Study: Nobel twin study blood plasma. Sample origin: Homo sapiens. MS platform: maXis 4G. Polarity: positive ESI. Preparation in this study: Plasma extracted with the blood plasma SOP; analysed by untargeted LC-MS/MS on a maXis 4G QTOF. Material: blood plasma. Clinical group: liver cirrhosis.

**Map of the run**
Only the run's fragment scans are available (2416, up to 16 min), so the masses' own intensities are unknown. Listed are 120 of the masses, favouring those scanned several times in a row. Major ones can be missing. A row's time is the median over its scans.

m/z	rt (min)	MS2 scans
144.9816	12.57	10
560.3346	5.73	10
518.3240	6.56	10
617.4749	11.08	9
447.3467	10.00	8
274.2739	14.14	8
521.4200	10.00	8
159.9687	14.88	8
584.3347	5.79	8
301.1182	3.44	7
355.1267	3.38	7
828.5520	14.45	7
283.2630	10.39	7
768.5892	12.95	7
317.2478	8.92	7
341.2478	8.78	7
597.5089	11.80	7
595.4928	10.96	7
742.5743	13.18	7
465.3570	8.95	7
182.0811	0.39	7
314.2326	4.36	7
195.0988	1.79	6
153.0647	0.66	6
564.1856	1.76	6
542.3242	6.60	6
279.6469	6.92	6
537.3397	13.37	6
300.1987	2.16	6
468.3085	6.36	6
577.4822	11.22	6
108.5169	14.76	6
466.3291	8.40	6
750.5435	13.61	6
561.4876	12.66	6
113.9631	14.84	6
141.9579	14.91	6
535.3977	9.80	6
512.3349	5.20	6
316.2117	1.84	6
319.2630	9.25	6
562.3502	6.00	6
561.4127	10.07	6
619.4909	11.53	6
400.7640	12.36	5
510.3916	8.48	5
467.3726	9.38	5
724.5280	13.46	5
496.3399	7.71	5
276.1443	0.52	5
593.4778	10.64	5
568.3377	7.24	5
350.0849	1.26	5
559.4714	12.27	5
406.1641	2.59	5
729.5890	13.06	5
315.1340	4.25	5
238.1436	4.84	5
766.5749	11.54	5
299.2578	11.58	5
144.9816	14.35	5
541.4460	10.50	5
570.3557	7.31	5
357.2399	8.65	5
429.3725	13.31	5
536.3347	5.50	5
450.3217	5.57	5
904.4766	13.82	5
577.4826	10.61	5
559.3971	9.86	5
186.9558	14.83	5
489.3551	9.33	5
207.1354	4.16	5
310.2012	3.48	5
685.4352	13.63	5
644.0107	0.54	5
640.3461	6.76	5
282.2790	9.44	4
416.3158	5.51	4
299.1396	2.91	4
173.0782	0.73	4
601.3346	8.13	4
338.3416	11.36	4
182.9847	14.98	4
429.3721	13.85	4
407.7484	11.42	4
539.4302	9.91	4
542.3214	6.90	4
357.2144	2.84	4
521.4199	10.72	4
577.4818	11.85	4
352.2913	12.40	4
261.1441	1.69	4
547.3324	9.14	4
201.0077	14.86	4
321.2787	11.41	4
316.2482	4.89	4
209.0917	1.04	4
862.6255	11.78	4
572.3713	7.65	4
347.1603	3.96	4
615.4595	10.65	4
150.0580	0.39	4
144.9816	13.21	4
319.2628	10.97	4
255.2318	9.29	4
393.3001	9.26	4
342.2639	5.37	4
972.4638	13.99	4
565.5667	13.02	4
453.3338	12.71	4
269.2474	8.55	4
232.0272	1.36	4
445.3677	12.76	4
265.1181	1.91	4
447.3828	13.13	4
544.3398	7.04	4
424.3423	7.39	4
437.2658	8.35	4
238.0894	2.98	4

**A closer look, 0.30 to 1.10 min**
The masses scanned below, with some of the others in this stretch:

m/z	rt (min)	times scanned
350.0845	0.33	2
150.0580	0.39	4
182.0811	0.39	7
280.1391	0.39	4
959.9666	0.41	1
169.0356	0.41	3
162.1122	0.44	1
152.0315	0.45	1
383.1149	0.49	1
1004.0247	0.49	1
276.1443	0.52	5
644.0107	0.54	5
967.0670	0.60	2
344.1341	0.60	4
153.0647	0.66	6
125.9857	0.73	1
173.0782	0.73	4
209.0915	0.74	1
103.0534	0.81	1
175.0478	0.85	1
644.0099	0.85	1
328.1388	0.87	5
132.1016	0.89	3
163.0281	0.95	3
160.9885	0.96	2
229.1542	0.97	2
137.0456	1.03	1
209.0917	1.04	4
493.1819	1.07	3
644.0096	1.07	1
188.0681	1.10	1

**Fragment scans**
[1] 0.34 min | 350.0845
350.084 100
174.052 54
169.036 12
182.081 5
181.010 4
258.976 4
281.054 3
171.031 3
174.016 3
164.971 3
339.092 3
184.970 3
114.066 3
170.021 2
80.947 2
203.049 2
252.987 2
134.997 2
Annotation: [M+Na]+ of C14H17NO8; a weak lead is Acetaminophen glucuronide, CC(=O)Nc1ccc(OC2OC(C(=O)O)C(O)C(O)C2O)cc1 or something close to it. Confidence 0.56.
Peaks: 169.036 C7H7NO4+•; 170.021 C8H5NNaO2+; 174.016 C7H5NNaO3+; 174.052 C8H9NNaO2+; 181.010 C6H6NaO5+; 182.081 C9H12NO3+; 350.084 precursor

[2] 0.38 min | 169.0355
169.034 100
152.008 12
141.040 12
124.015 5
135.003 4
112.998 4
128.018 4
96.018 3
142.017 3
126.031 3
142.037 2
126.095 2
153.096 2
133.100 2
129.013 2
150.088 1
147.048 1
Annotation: Ion formula C5H5N4O3+; adduct and structure open.

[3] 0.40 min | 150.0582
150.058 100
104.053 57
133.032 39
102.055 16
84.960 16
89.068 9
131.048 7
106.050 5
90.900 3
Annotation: Likely Methionine, CSCCC(N)C(=O)O (C5H11NO2S, [M+H]+). Confidence 0.88. Class: Carboxylic acids and derivatives.
Peaks: 102.055 C4H8NO2+ loss of CH4S; 104.053 C4H10NS+ loss of CH2O2; 133.032 C5H9O2S+ loss of NH3; 150.058 precursor
Possible structures for C5H11NO2S [M+H]+ (probability): 0.88 Methionine, CSCCC(N)C(=O)O; 0.12 not listed

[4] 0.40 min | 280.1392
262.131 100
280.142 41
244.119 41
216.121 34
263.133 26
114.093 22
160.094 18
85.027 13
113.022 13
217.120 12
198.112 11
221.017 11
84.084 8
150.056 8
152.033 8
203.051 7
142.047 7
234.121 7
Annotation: Ion formula probably C11H22NO7+.

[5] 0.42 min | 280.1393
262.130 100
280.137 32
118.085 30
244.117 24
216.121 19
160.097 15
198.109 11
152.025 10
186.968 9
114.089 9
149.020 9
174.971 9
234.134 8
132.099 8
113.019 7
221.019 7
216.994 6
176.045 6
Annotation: Ion formula C11H22NO7+; adduct and structure open. A better scan would help confirm this.

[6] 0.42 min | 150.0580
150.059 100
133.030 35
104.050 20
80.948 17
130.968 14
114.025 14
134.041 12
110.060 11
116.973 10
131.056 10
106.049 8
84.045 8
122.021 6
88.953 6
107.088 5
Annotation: Ion formula C5H12NO2S+; adduct and structure open. A better scan would help confirm this.

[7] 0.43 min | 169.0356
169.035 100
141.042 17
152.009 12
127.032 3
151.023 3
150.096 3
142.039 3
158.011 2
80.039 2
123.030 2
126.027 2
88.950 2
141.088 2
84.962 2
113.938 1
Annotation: Tentatively Uric acid, O=c1[nH]c(=O)c2[nH]c(O)nc2[nH]1 (C5H4N4O3, [M+H]+).

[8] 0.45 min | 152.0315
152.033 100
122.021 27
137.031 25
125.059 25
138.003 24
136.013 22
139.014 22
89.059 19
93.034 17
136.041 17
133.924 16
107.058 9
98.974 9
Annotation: Ion formula probably C5H7NNaO3+. Another ion of the same compound would help confirm this.

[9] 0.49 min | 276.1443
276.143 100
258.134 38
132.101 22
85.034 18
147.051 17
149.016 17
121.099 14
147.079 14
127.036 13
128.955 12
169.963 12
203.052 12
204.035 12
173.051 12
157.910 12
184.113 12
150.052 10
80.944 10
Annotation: Ion formula C12H22NO6+; adduct and structure open. A better scan would help confirm this.

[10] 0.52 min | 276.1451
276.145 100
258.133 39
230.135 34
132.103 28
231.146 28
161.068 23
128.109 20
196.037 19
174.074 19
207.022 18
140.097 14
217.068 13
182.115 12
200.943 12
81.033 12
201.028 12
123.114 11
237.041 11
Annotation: Ion formula C12H22NO6+; adduct and structure open. A better scan would help confirm this.

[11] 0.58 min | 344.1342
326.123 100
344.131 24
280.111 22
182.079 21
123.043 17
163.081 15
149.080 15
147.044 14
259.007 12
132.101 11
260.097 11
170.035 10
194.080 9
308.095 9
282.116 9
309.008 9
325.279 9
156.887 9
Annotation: Ion formula probably C15H22NO8+. A better scan would help confirm this. Confidence 0.87.
Peaks: 123.043 C7H7O2+; 132.101 C6H14NO2+; 147.044 C9H7O2+; 149.080 C6H13O4+; 170.035 C11H6O2+•; 194.080 C10H12NO3+; 326.123 C15H20NO7+ loss of H2O; 344.131 precursor

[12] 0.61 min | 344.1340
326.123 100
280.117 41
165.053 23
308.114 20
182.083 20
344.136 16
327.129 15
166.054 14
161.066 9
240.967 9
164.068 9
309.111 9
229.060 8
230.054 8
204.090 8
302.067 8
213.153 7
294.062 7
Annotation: Ion formula probably C15H22NO8+. Confidence 0.80.
Peaks: 280.117 C14H18NO5+ loss of CH2O2 + H2O; 326.123 C15H20NO7+ loss of H2O; 344.136 precursor

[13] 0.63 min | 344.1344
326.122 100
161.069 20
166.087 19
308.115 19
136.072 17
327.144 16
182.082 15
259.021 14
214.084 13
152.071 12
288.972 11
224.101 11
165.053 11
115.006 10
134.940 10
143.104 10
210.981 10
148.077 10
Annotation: Ion formula C15H22NO8+; adduct and structure open. A better scan would help confirm this.

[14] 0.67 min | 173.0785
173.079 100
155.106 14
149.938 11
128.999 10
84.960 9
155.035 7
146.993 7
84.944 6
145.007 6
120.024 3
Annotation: Likely inorganic or metal-containing ion. A better scan would help confirm this. Confidence 0.61.

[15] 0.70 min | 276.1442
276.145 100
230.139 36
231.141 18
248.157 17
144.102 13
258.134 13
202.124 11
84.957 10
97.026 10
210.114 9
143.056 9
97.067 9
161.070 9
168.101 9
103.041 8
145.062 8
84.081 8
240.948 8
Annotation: Ion formula probably C12H22NO6+.

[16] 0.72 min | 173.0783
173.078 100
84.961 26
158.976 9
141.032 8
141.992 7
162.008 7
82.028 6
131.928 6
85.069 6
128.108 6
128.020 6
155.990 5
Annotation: Precursor loses C2H7N to 128.020. No formula scored well. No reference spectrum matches.

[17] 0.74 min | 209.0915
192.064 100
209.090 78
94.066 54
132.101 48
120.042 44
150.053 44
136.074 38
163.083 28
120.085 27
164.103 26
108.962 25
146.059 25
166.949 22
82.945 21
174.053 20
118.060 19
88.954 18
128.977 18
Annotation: Ion formula C10H13N2O3+; adduct and structure open. Much of the strong signal is not assigned to this ion.

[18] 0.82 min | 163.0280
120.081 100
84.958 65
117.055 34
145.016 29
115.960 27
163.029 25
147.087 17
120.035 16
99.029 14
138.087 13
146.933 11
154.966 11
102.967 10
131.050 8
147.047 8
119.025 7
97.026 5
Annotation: Precursor loses H2O to 145.016. No formula scored well. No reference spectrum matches.

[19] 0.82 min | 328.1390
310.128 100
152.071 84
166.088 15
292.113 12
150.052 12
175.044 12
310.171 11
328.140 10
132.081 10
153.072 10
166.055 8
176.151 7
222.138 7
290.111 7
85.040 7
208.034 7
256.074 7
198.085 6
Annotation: Ion formula probably C15H22NO7+. Confidence 0.85.
Peaks: 132.081 C9H10N+; 152.071 C8H10NO2+; 310.128 C15H20NO6+ loss of H2O; 328.140 precursor

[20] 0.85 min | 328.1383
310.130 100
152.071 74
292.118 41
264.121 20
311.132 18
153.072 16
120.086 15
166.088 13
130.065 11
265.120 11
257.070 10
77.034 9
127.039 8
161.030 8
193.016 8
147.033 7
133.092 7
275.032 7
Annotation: Ion formula probably C15H22NO7+.

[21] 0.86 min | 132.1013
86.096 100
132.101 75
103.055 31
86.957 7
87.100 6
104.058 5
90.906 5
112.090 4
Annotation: [M+H]+ of C6H13NO2; a weak lead is Leucine, CC(C)CC(N)C(=O)O or something close to it. Confidence 0.58.
Peaks: 86.096 C5H12N+ loss of CH2O2; 132.101 precursor

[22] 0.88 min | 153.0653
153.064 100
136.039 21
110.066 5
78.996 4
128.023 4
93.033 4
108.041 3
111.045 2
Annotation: Likely formula C7H8N2O2 ([M+H]+, ion C7H9N2O2+). Confidence 0.70.
Peaks: 93.033 C6H5O+ loss of CH4N2O; 136.039 C7H6NO2+ loss of NH3; 153.064 precursor
Possible structures for C7H8N2O2 [M+H]+ (probability): 0.30 N1-Methyl-4-pyridone-3-carboxamide, Cn1ccc(=O)c(C(N)=O)c1; 0.70 not listed

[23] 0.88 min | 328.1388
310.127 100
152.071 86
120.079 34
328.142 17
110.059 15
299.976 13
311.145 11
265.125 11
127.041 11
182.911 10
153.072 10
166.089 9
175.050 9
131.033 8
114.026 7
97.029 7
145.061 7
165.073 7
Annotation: Ion formula C15H22NO7+; adduct and structure open. Confidence 0.95.
Peaks: 97.029 C5H5O2+; 127.041 C9H5N+•; 131.033 C5H7O4+; 152.071 C8H10NO2+; 310.127 C15H20NO6+ loss of H2O; 328.142 precursor

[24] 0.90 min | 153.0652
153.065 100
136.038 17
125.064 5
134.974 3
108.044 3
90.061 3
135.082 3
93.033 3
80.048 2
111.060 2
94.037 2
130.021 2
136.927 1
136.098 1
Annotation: Ion formula C7H9N2O2+; adduct and structure open. A better scan would help confirm this.

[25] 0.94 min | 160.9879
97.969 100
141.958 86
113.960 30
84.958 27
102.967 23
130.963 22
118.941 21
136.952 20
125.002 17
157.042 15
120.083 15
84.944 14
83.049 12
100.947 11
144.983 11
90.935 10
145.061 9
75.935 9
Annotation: Likely inorganic or metal-containing ion. Confidence 0.65.

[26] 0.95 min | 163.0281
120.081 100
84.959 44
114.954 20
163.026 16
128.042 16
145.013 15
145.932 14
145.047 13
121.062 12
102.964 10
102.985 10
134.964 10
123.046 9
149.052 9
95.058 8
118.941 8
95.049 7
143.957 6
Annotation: No formula scored well. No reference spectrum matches.

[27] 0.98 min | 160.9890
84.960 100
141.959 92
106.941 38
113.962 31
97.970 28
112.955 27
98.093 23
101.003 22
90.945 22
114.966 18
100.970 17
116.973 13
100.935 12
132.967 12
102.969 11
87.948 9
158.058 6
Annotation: Likely inorganic or metal-containing ion. Confidence 0.65.

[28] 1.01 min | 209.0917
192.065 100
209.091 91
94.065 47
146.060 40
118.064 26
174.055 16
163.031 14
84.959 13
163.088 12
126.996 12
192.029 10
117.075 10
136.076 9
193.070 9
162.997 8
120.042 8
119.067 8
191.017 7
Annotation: Likely formula C10H12N2O3 ([M+H]+, ion C10H13N2O3+). Confidence 0.90.
Peaks: 94.065 C6H8N+; 118.064 C8H8N+ loss of C2H5NO3; 136.076 C8H10NO+ loss of C2H3NO2; 146.060 C9H8NO+ loss of CH5NO2; 174.055 C10H8NO2+ loss of H2O + NH3; 192.065 C10H10NO3+ loss of NH3; 209.091 precursor
Possible structures for C10H12N2O3 [M+H]+ (probability): 0.20 Kynurenine, Nc1ccccc1C(=O)CC(N)C(=O)O; 0.80 not listed

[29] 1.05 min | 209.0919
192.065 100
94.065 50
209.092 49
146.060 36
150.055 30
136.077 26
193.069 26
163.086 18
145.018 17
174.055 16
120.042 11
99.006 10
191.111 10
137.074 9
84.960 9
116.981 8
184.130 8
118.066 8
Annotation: Tentatively Kynurenine, Nc1ccccc1C(=O)CC(N)C(=O)O (C10H12N2O3, [M+H]+). A better scan would help confirm this. Confidence 0.52.
Peaks: 94.065 C6H8N+; 146.060 C9H8NO+ loss of CH5NO2; 150.055 C8H8NO2+ loss of C2H5NO; 163.086 C9H11N2O+ loss of CH2O2; 174.055 C10H8NO2+ loss of H2O + NH3; 192.065 C10H10NO3+ loss of NH3; 209.092 precursor
Possible structures for C10H12N2O3 [M+H]+ (probability): 0.52 Kynurenine, Nc1ccccc1C(=O)CC(N)C(=O)O; 0.48 not listed

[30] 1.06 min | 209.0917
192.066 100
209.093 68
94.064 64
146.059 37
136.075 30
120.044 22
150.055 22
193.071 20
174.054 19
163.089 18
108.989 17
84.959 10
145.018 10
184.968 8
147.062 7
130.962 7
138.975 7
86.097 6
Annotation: Ion formula C10H13N2O3+; adduct and structure open. A better scan would help confirm this. Confidence 0.98.
Peaks: 94.064 C6H8N+; 120.044 C7H6NO+ loss of C3H7NO2; 136.075 C8H10NO+ loss of C2H3NO2; 146.059 C9H8NO+ loss of CH5NO2; 150.055 C8H8NO2+ loss of C2H5NO; 174.054 C10H8NO2+ loss of H2O + NH3; 209.093 precursor

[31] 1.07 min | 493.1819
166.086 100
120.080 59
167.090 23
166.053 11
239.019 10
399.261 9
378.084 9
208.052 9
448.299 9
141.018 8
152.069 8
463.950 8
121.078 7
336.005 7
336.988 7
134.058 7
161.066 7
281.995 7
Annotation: Small ions: 166.086 C9H12NO2+, 141.018 C6H5O4+, 120.080 C8H10N+. No formula scored well. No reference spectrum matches.

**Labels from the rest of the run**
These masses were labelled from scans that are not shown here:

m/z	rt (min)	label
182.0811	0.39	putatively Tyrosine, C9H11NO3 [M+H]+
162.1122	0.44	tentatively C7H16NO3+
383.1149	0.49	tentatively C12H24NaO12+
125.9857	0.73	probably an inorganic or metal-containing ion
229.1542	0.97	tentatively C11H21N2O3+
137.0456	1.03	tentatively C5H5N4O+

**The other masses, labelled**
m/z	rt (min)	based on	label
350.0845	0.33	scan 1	tentatively Acetaminophen glucuronide or an isomer, C14H17NO8 [M+Na]+
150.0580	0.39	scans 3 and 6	likely Methionine, C5H11NO2S [M+H]+
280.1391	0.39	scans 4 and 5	tentatively C11H22NO7+
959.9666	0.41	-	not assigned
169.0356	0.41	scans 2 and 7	tentatively Uric acid, C5H4N4O3 [M+H]+
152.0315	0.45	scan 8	tentatively C5H7NNaO3+
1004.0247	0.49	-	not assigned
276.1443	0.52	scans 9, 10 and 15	probably C12H22NO6+
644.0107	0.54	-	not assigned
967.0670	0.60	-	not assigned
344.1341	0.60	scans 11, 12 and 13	tentatively C15H22NO8+
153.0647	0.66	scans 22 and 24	probably C7H8N2O2 [M+H]+
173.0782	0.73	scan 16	not assigned
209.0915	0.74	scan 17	probably C10H13N2O3+ (the spectrum may be mixed)
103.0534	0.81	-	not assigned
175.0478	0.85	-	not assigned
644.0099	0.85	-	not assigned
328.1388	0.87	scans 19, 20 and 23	tentatively C15H22NO7+
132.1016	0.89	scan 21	tentatively Leucine or an isomer, C6H13NO2 [M+H]+
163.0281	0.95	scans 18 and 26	not assigned
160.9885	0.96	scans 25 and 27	probably an inorganic or metal-containing ion
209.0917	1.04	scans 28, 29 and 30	tentatively Kynurenine, C10H12N2O3 [M+H]+
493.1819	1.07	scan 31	not assigned
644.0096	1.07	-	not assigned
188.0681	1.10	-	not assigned